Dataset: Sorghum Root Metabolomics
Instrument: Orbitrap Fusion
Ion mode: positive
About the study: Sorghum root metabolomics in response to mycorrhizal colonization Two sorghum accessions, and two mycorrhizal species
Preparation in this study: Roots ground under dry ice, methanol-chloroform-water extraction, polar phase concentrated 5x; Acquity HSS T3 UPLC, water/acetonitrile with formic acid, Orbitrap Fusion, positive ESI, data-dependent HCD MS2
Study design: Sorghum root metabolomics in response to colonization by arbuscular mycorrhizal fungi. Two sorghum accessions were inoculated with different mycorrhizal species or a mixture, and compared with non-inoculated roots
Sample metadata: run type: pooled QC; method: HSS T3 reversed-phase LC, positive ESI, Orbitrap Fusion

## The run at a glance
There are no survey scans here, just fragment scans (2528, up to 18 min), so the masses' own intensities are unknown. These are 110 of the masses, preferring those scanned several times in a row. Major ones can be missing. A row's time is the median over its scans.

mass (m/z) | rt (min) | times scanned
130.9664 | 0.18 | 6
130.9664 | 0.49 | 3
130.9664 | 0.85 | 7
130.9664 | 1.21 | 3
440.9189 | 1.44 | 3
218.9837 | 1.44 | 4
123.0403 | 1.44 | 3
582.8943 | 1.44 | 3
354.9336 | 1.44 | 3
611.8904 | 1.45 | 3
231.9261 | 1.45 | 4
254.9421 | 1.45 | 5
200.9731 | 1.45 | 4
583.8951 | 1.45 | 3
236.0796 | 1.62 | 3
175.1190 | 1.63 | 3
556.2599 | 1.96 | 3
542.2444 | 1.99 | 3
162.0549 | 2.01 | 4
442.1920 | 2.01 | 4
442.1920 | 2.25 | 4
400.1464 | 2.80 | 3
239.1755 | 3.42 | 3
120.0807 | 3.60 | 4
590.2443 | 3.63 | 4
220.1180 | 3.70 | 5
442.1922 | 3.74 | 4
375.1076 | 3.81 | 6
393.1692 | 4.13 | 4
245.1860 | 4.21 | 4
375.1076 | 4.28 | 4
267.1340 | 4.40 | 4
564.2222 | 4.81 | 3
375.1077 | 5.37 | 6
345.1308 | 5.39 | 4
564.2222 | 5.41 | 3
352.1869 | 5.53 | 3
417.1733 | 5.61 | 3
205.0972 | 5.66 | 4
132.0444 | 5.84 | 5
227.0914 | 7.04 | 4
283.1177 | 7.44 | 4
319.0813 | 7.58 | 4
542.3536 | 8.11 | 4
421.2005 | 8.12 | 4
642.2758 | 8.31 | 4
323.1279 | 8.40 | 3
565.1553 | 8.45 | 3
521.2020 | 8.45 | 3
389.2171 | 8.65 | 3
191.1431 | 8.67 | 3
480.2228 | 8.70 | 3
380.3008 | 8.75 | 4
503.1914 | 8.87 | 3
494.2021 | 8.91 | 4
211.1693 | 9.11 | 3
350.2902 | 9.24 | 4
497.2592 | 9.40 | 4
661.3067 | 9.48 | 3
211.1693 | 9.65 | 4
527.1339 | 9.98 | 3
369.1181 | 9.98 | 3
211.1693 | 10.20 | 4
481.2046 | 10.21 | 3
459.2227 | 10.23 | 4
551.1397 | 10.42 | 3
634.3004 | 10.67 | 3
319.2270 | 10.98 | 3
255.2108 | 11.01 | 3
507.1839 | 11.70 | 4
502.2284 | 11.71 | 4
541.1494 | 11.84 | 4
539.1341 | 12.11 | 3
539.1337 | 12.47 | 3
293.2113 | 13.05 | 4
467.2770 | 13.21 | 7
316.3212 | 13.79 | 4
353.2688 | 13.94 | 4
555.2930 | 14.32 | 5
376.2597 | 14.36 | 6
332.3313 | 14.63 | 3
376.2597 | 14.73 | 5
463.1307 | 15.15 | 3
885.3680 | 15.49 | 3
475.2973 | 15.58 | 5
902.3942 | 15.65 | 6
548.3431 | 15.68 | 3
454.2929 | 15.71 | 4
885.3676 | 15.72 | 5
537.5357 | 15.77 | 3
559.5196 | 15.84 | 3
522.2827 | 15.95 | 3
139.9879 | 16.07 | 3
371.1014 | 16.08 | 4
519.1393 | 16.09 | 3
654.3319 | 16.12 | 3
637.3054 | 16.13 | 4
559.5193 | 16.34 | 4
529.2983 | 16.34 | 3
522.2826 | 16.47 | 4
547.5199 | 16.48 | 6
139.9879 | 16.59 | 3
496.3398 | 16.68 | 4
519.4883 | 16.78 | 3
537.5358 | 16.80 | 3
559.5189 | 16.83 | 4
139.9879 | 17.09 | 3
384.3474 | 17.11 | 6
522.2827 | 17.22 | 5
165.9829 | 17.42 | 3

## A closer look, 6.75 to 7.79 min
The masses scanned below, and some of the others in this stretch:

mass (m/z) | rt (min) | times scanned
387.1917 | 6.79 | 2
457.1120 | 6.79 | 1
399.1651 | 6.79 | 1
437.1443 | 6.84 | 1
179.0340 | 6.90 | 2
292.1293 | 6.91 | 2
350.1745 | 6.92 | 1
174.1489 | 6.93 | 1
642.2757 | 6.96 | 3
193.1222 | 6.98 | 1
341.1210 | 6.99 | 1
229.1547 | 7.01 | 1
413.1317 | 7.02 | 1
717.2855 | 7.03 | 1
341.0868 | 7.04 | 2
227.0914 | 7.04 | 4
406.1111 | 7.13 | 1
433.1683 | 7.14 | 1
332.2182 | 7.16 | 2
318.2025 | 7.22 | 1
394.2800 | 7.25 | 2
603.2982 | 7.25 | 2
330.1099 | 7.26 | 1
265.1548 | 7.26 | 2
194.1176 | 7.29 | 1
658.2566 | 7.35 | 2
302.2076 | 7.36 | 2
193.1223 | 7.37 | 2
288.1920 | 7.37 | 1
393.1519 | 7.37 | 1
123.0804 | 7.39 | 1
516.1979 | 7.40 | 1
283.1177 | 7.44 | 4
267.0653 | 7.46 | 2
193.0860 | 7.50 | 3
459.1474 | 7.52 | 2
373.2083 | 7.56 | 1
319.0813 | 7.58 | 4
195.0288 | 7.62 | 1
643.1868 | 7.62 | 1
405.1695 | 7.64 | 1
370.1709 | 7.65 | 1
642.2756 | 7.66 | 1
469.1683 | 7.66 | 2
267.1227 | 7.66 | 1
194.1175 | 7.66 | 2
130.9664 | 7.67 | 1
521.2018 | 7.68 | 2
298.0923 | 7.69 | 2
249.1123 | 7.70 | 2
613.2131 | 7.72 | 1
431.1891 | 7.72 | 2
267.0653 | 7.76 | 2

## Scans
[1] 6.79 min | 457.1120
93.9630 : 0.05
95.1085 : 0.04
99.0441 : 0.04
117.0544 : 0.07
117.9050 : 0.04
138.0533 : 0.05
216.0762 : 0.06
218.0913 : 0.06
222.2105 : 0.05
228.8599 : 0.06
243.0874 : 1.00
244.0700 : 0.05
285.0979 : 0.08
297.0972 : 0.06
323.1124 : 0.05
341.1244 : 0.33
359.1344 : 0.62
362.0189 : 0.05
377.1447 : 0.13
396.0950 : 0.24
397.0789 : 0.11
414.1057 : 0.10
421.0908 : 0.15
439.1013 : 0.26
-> [M+H]+ of C17H21N4O9P, probably flavin mononucleotide, Cc1cc2nc3c(O)nc(=O)nc-3n(CC(O)C(O)C(O)COP(=O)(O)O)c2cc1C. Estimated probability 0.82. Class: Pteridines and derivatives.
Candidates for C17H21N4O9P [M+H]+, with the chance of each: flavin mononucleotide, Cc1cc2nc3c(O)nc(=O)nc-3n(CC(O)C(O)C(O)COP(=O)(O)O)c2cc1C, p=82% | Cc1cc2nc3c(=O)[nH]c(=O)nc-3n(CC(O)C(OP(=O)(O)O)C(O)CO)c2cc1C, p=3% | not listed, p=15%
Fragment ions: 99.0441 C5H7O2+ | 117.0544 C5H9O3+ | 216.0762 C11H10N3O2+ | 218.0913 C11H12N3O2+ | 243.0874 C12H11N4O2+ (*n1c2nc(=O)nc(O)c-2nc2cc(C)c(C)cc21) | 297.0972 C15H13N4O3+ | 341.1244 C15H22N2O5P+ | 359.1344 C17H19N4O5+ (*CC(O)C(O)C(O)Cn1c2nc(=O)nc(O)c-2nc2cc(C)c(C)cc21) | 377.1447 C17H21N4O6+ loss of HPO3 | 396.0950 C16H19N3O7P+ loss of CH3NO2 | 397.0789 C16H18N2O8P+ loss of CH4N2O | 414.1057 C16H21N3O8P+ loss of HNCO

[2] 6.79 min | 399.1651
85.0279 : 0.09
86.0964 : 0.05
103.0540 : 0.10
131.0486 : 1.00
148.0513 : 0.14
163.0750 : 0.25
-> [M+H-H2O]+ of C19H28O10; a weak lead is COc1cc(C=CCO)ccc1OC(CO)COC1OC(CO)C(O)C(O)C1O or something close to it. Estimated probability 0.50.
Candidates for C19H28O10 [M+H-H2O]+, with the chance of each: COc1cc(C=CCO)ccc1OC(CO)COC1OC(CO)C(O)C(O)C1O, p=14% | COc1cc(C=CCOC(CO)COC2OC(CO)C(O)C(O)C2O)ccc1O, p=4% | not listed, p=82%
Fragment ions: 85.0279 C4H5O2+ | 103.0540 C8H7+ | 131.0486 C9H7O+ | 148.0513 C9H8O2+• | 163.0750 C10H11O2+

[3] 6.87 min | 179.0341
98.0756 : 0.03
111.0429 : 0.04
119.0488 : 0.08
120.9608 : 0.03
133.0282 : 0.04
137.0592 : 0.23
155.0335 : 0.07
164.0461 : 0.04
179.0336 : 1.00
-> C9H7O4+; most likely C9H6O4 as [M+H]+. No structure assigned.

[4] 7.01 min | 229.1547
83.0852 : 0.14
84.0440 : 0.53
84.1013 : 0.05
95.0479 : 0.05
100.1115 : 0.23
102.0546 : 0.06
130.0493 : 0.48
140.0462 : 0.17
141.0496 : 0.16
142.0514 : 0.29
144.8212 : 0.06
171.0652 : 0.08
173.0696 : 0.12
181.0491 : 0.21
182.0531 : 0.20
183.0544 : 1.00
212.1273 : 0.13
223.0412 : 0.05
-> C11H21N2O3+; most likely C11H20N2O3 as [M+H]+. No structure assigned. Much of the strong signal is not assigned to this ion.

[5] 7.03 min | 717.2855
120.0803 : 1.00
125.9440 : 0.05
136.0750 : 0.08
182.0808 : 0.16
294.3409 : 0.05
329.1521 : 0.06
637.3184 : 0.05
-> By mass alone: 136.0750 C8H10NO+, 120.0803 C8H10N+. Often a marker: 120.0803 (phenylalanine immonium); isomers are possible.

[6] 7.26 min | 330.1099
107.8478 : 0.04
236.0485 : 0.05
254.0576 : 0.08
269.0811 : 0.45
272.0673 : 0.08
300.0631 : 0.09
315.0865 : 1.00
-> Likely metal adduct ion. Estimated probability 0.59.

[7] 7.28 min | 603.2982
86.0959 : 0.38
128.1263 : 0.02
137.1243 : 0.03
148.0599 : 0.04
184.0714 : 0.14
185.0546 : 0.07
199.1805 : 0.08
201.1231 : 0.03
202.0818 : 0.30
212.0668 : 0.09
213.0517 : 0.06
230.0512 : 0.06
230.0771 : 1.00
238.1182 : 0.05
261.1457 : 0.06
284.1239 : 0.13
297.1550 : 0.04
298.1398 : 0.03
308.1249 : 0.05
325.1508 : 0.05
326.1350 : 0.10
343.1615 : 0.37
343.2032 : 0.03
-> C25H43N6O11+; most likely C25H42N6O11 as [M+H]+. No structure assigned. Estimated probability 0.99. Class: Carboxylic acids and derivatives.
Fragment ions: 86.0959 C5H12N+ | 184.0714 C7H10N3O3+ | 185.0546 C7H9N2O4+ | 199.1805 C11H23N2O+ | 202.0818 C7H12N3O4+ | 213.0517 C9H5N6O+ | 230.0512 C6H8N5O5+ | 230.0771 C8H12N3O5+ | 238.1182 C11H16N3O3+ | 261.1457 C12H17N6O+ | 284.1239 C12H18N3O5+ | 343.1615 C16H25NO7+•

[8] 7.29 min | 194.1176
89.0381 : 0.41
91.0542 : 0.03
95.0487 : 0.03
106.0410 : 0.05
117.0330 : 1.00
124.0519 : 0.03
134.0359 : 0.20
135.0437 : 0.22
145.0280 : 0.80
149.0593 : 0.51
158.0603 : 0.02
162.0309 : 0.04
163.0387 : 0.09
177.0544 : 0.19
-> Composition C11H16NO2+; not identified further. Estimated probability 0.99.
Fragment ions: 89.0381 C7H5+ | 117.0330 C8H5O+ | 134.0359 C8H6O2+• | 135.0437 C8H7O2+ loss of C3H9N | 149.0593 C9H9O2+ loss of C2H7N

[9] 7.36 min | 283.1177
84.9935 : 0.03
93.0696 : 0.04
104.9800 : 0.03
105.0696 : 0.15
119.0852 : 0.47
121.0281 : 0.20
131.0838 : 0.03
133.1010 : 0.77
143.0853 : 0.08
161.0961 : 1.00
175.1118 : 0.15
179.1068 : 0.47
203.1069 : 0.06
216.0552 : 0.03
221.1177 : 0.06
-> Composition C14H19O6+; not identified further. Estimated probability 1.00.
Fragment ions: 93.0696 C7H9+ | 105.0696 C8H9+ | 119.0852 C9H11+ | 121.0281 C7H5O2+ | 133.1010 C10H13+ | 143.0853 C11H11+ | 161.0961 C11H13O+ | 175.1118 C12H15O+ | 179.1068 C11H15O2+ | 203.1069 C13H15O2+ loss of CH4O4

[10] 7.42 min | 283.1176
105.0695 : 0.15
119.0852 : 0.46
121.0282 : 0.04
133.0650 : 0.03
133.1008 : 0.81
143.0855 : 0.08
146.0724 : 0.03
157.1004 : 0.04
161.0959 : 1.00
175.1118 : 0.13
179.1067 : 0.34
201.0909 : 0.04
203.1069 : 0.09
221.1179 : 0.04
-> Composition C14H19O6+; not identified further. Estimated probability 1.00.
Fragment ions: 105.0695 C8H9+ | 119.0852 C9H11+ | 133.1008 C10H13+ | 143.0855 C11H11+ | 161.0959 C11H13O+ | 175.1118 C12H15O+ | 179.1067 C11H15O2+ | 201.0909 C13H13O2+ | 203.1069 C13H15O2+ loss of CH4O4

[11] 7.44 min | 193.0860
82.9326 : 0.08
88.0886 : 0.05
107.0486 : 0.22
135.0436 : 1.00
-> Composition C11H13O3+; not identified further. Estimated probability 1.00.
Candidates for C11H12O3 [M+H]+, with the chance of each: Piperonyl acetone, CC(=O)CCc1ccc2c(c1)OCO2, p=22% | not listed, p=78%
Fragment ions: 107.0486 C7H7O+ loss of C4H6O2 | 135.0436 C8H7O2+ loss of C3H6O

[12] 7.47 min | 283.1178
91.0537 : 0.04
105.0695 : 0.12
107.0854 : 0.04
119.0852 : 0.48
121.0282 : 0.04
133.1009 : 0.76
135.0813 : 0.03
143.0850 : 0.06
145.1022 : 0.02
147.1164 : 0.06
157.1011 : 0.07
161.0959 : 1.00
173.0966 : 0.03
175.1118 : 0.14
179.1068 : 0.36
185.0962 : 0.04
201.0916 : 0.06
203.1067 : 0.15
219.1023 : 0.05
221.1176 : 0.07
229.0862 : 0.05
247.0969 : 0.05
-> Composition C14H19O6+; not identified further. Estimated probability 1.00.
Fragment ions: 91.0537 C7H7+ | 105.0695 C8H9+ | 107.0854 C8H11+ | 119.0852 C9H11+ | 121.0282 C7H5O2+ | 133.1009 C10H13+ | 143.0850 C11H11+ | 147.1164 C11H15+ | 157.1011 C12H13+ | 161.0959 C11H13O+ | 175.1118 C12H15O+ | 179.1068 C11H15O2+ | 185.0962 C13H13O+ | 203.1067 C13H15O2+ loss of CH4O4

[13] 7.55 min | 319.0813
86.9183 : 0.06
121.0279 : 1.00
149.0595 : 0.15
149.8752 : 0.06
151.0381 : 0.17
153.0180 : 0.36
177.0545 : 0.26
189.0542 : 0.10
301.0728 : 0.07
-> C16H15O7+; most likely C16H14O7 as [M+H]+. No structure assigned. Estimated probability 0.92.
Fragment ions: 121.0279 C7H5O2+ | 149.0595 C9H9O2+ | 151.0381 C8H7O3+ | 153.0180 C7H5O4+ | 177.0545 C10H9O3+ | 189.0542 C11H9O3+

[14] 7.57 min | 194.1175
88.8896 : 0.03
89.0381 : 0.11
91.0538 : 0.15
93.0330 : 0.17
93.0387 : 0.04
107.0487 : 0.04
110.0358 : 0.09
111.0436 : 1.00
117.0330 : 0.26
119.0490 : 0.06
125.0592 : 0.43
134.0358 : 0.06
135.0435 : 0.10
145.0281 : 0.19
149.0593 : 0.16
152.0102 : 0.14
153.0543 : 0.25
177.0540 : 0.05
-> Composition C11H16NO2+; not identified further. Estimated probability 0.99.
Fragment ions: 89.0381 C7H5+ | 91.0538 C7H7+ | 93.0330 C6H5O+ | 107.0487 C7H7O+ loss of C4H9NO | 111.0436 C6H7O2+ loss of C5H9N | 117.0330 C8H5O+ | 119.0490 C8H7O+ loss of C3H9NO | 125.0592 C7H9O2+ loss of C4H7N | 135.0435 C8H7O2+ loss of C3H9N | 149.0593 C9H9O2+ loss of C2H7N

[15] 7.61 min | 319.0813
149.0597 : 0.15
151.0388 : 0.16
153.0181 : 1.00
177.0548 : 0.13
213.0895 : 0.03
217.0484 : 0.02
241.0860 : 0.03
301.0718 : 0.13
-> C16H15O7+; most likely C16H14O7 as [M+H]+. No structure assigned. Estimated probability 0.97.
Fragment ions: 149.0597 C9H9O2+ | 151.0388 C8H7O3+ | 153.0181 C7H5O4+ | 177.0548 C10H9O3+

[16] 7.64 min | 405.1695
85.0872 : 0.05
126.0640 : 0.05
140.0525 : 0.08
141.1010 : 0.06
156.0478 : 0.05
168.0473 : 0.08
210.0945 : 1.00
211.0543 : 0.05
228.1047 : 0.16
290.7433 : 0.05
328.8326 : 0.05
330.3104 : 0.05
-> Tentative composition C17H29N2O7S+. Another ion of the same compound would help confirm this. Estimated probability 0.56.
Fragment ions: 140.0525 C7H10NS+ | 141.1010 C7H13N2O+ | 156.0478 C7H10NOS+ | 168.0473 C8H10NOS+ | 210.0945 C11H16NOS+ | 228.1047 C11H18NO2S+

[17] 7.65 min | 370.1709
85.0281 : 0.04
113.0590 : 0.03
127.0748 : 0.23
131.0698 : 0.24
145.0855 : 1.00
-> Tentative composition C14H28NO10+. Estimated probability 0.64.
Fragment ions: 85.0281 C4H5O2+ | 127.0748 C7H11O2+ | 131.0698 C6H11O3+ | 145.0855 C7H13O3+

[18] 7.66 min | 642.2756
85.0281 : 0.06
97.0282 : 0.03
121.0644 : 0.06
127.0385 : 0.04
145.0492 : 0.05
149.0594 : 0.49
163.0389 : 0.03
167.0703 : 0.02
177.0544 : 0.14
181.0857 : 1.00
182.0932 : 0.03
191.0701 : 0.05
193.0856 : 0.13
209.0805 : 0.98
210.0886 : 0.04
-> C30H44NO14+; most likely C30H40O14 as [M+NH4]+. No structure assigned. Estimated probability 0.99.
Fragment ions: 85.0281 C4H5O2+ | 121.0644 C8H9O+ | 145.0492 C6H9O4+ | 149.0594 C9H9O2+ | 177.0544 C10H9O3+ | 181.0857 C10H13O3+ | 191.0701 C11H11O3+ | 193.0856 C11H13O3+ | 209.0805 C11H13O4+

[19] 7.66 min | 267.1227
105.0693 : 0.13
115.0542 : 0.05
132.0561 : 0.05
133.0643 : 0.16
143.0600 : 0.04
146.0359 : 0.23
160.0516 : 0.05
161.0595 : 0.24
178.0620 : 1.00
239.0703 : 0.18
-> C14H19O5+; most likely C14H18O5 as [M+H]+. No structure assigned. Estimated probability 0.71.
Candidates for C14H18O5 [M+H]+, with the chance of each: CCC(=O)OCC=Cc1cc(OC)c(O)c(OC)c1 (in silico), p=6% | CCOC(=O)C(C)=Cc1cc(OC)c(O)c(OC)c1, p=4% | COCC=Cc1cc(OC)c(OC(C)=O)c(OC)c1 (in silico), p=3% | not listed, p=87%
Fragment ions: 105.0693 C8H9+ | 115.0542 C9H7+ | 133.0643 C9H9O+ | 146.0359 C9H6O2+• | 161.0595 C10H9O2+ | 178.0620 C10H10O3+•

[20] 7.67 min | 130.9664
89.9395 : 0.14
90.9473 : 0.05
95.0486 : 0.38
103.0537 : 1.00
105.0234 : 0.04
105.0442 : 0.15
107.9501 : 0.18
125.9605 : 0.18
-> Likely iron adduct ion: FeC2H5NO2+. This scan alone may not settle the call. Estimated probability 0.95.

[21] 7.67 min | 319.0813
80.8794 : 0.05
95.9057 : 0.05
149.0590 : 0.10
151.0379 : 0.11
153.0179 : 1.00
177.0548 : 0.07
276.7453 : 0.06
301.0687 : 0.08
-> C16H15O7+; most likely C16H14O7 as [M+H]+. No structure assigned. Estimated probability 0.97.
Fragment ions: 149.0590 C9H9O2+ | 151.0379 C8H7O3+ | 153.0179 C7H5O4+ | 177.0548 C10H9O3+ | 301.0687 C16H13O6+ loss of H2O

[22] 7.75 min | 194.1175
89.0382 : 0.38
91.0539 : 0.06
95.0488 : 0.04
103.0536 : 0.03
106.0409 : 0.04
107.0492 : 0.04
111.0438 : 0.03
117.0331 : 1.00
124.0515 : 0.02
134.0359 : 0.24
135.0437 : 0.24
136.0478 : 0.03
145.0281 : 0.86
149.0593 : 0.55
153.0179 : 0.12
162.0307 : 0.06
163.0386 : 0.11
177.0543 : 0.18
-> Composition C11H16NO2+; not identified further. Estimated probability 0.99.
Fragment ions: 89.0382 C7H5+ | 91.0539 C7H7+ | 95.0488 C6H7O+ loss of C5H9NO | 117.0331 C8H5O+ | 134.0359 C8H6O2+• | 135.0437 C8H7O2+ loss of C3H9N | 149.0593 C9H9O2+ loss of C2H7N

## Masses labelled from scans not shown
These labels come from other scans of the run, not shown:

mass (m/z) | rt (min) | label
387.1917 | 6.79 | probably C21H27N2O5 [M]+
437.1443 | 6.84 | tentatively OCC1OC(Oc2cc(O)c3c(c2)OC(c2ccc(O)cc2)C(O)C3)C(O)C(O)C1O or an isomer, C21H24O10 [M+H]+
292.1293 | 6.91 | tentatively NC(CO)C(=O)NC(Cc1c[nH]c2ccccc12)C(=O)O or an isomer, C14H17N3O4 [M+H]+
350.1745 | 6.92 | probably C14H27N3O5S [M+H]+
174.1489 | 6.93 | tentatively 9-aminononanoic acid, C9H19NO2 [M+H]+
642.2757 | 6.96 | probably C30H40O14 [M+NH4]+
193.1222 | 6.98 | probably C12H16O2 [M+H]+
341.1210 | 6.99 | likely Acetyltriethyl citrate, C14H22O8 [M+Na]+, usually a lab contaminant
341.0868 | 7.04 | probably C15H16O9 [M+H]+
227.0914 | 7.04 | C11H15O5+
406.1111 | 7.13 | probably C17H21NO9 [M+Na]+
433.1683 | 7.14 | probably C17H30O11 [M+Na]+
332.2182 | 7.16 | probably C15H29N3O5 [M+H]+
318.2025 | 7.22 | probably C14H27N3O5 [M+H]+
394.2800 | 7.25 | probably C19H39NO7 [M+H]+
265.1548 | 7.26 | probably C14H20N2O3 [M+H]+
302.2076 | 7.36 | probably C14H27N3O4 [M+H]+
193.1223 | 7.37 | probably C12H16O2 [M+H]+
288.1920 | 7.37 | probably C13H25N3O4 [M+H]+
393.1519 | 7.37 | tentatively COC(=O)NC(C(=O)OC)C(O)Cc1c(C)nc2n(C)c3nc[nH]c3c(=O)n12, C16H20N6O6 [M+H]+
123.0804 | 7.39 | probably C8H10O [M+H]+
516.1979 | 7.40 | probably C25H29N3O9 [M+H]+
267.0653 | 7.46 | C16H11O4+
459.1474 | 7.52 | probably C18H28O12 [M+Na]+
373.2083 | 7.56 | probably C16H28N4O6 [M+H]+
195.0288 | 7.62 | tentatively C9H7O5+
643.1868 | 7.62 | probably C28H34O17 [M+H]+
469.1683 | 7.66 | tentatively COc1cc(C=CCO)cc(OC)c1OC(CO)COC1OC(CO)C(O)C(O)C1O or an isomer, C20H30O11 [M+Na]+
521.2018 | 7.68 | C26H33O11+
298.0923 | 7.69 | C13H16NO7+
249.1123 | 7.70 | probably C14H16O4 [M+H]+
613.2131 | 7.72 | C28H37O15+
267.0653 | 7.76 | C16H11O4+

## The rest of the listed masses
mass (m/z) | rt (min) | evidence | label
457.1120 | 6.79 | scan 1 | likely flavin mononucleotide, C17H21N4O9P [M+H]+
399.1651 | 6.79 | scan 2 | tentatively COc1cc(C=CCO)ccc1OC(CO)COC1OC(CO)C(O)C(O)C1O or an isomer, C19H28O10 [M+H-H2O]+
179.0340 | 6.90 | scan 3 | probably C9H6O4 [M+H]+
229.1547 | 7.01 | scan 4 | probably C11H20N2O3 [M+H]+ (the spectrum may be mixed)
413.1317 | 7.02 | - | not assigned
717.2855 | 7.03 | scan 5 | not assigned
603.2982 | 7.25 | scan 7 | probably C25H42N6O11 [M+H]+
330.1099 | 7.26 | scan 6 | probably a metal adduct ion
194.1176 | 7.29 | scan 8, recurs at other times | C11H16NO2+ (perhaps background, or a peak's tail)
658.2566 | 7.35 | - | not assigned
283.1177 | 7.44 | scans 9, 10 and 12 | C14H19O6+
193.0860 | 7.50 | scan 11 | C11H13O3+
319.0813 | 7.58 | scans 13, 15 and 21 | probably C16H14O7 [M+H]+
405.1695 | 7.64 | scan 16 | tentatively C17H29N2O7S+
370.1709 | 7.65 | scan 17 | tentatively C14H28NO10+
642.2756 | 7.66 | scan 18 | probably C30H40O14 [M+NH4]+
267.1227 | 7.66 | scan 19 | probably C14H18O5 [M+H]+
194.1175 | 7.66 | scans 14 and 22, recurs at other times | C11H16NO2+ (perhaps background, or a peak's tail)
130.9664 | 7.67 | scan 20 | probably an iron adduct ion
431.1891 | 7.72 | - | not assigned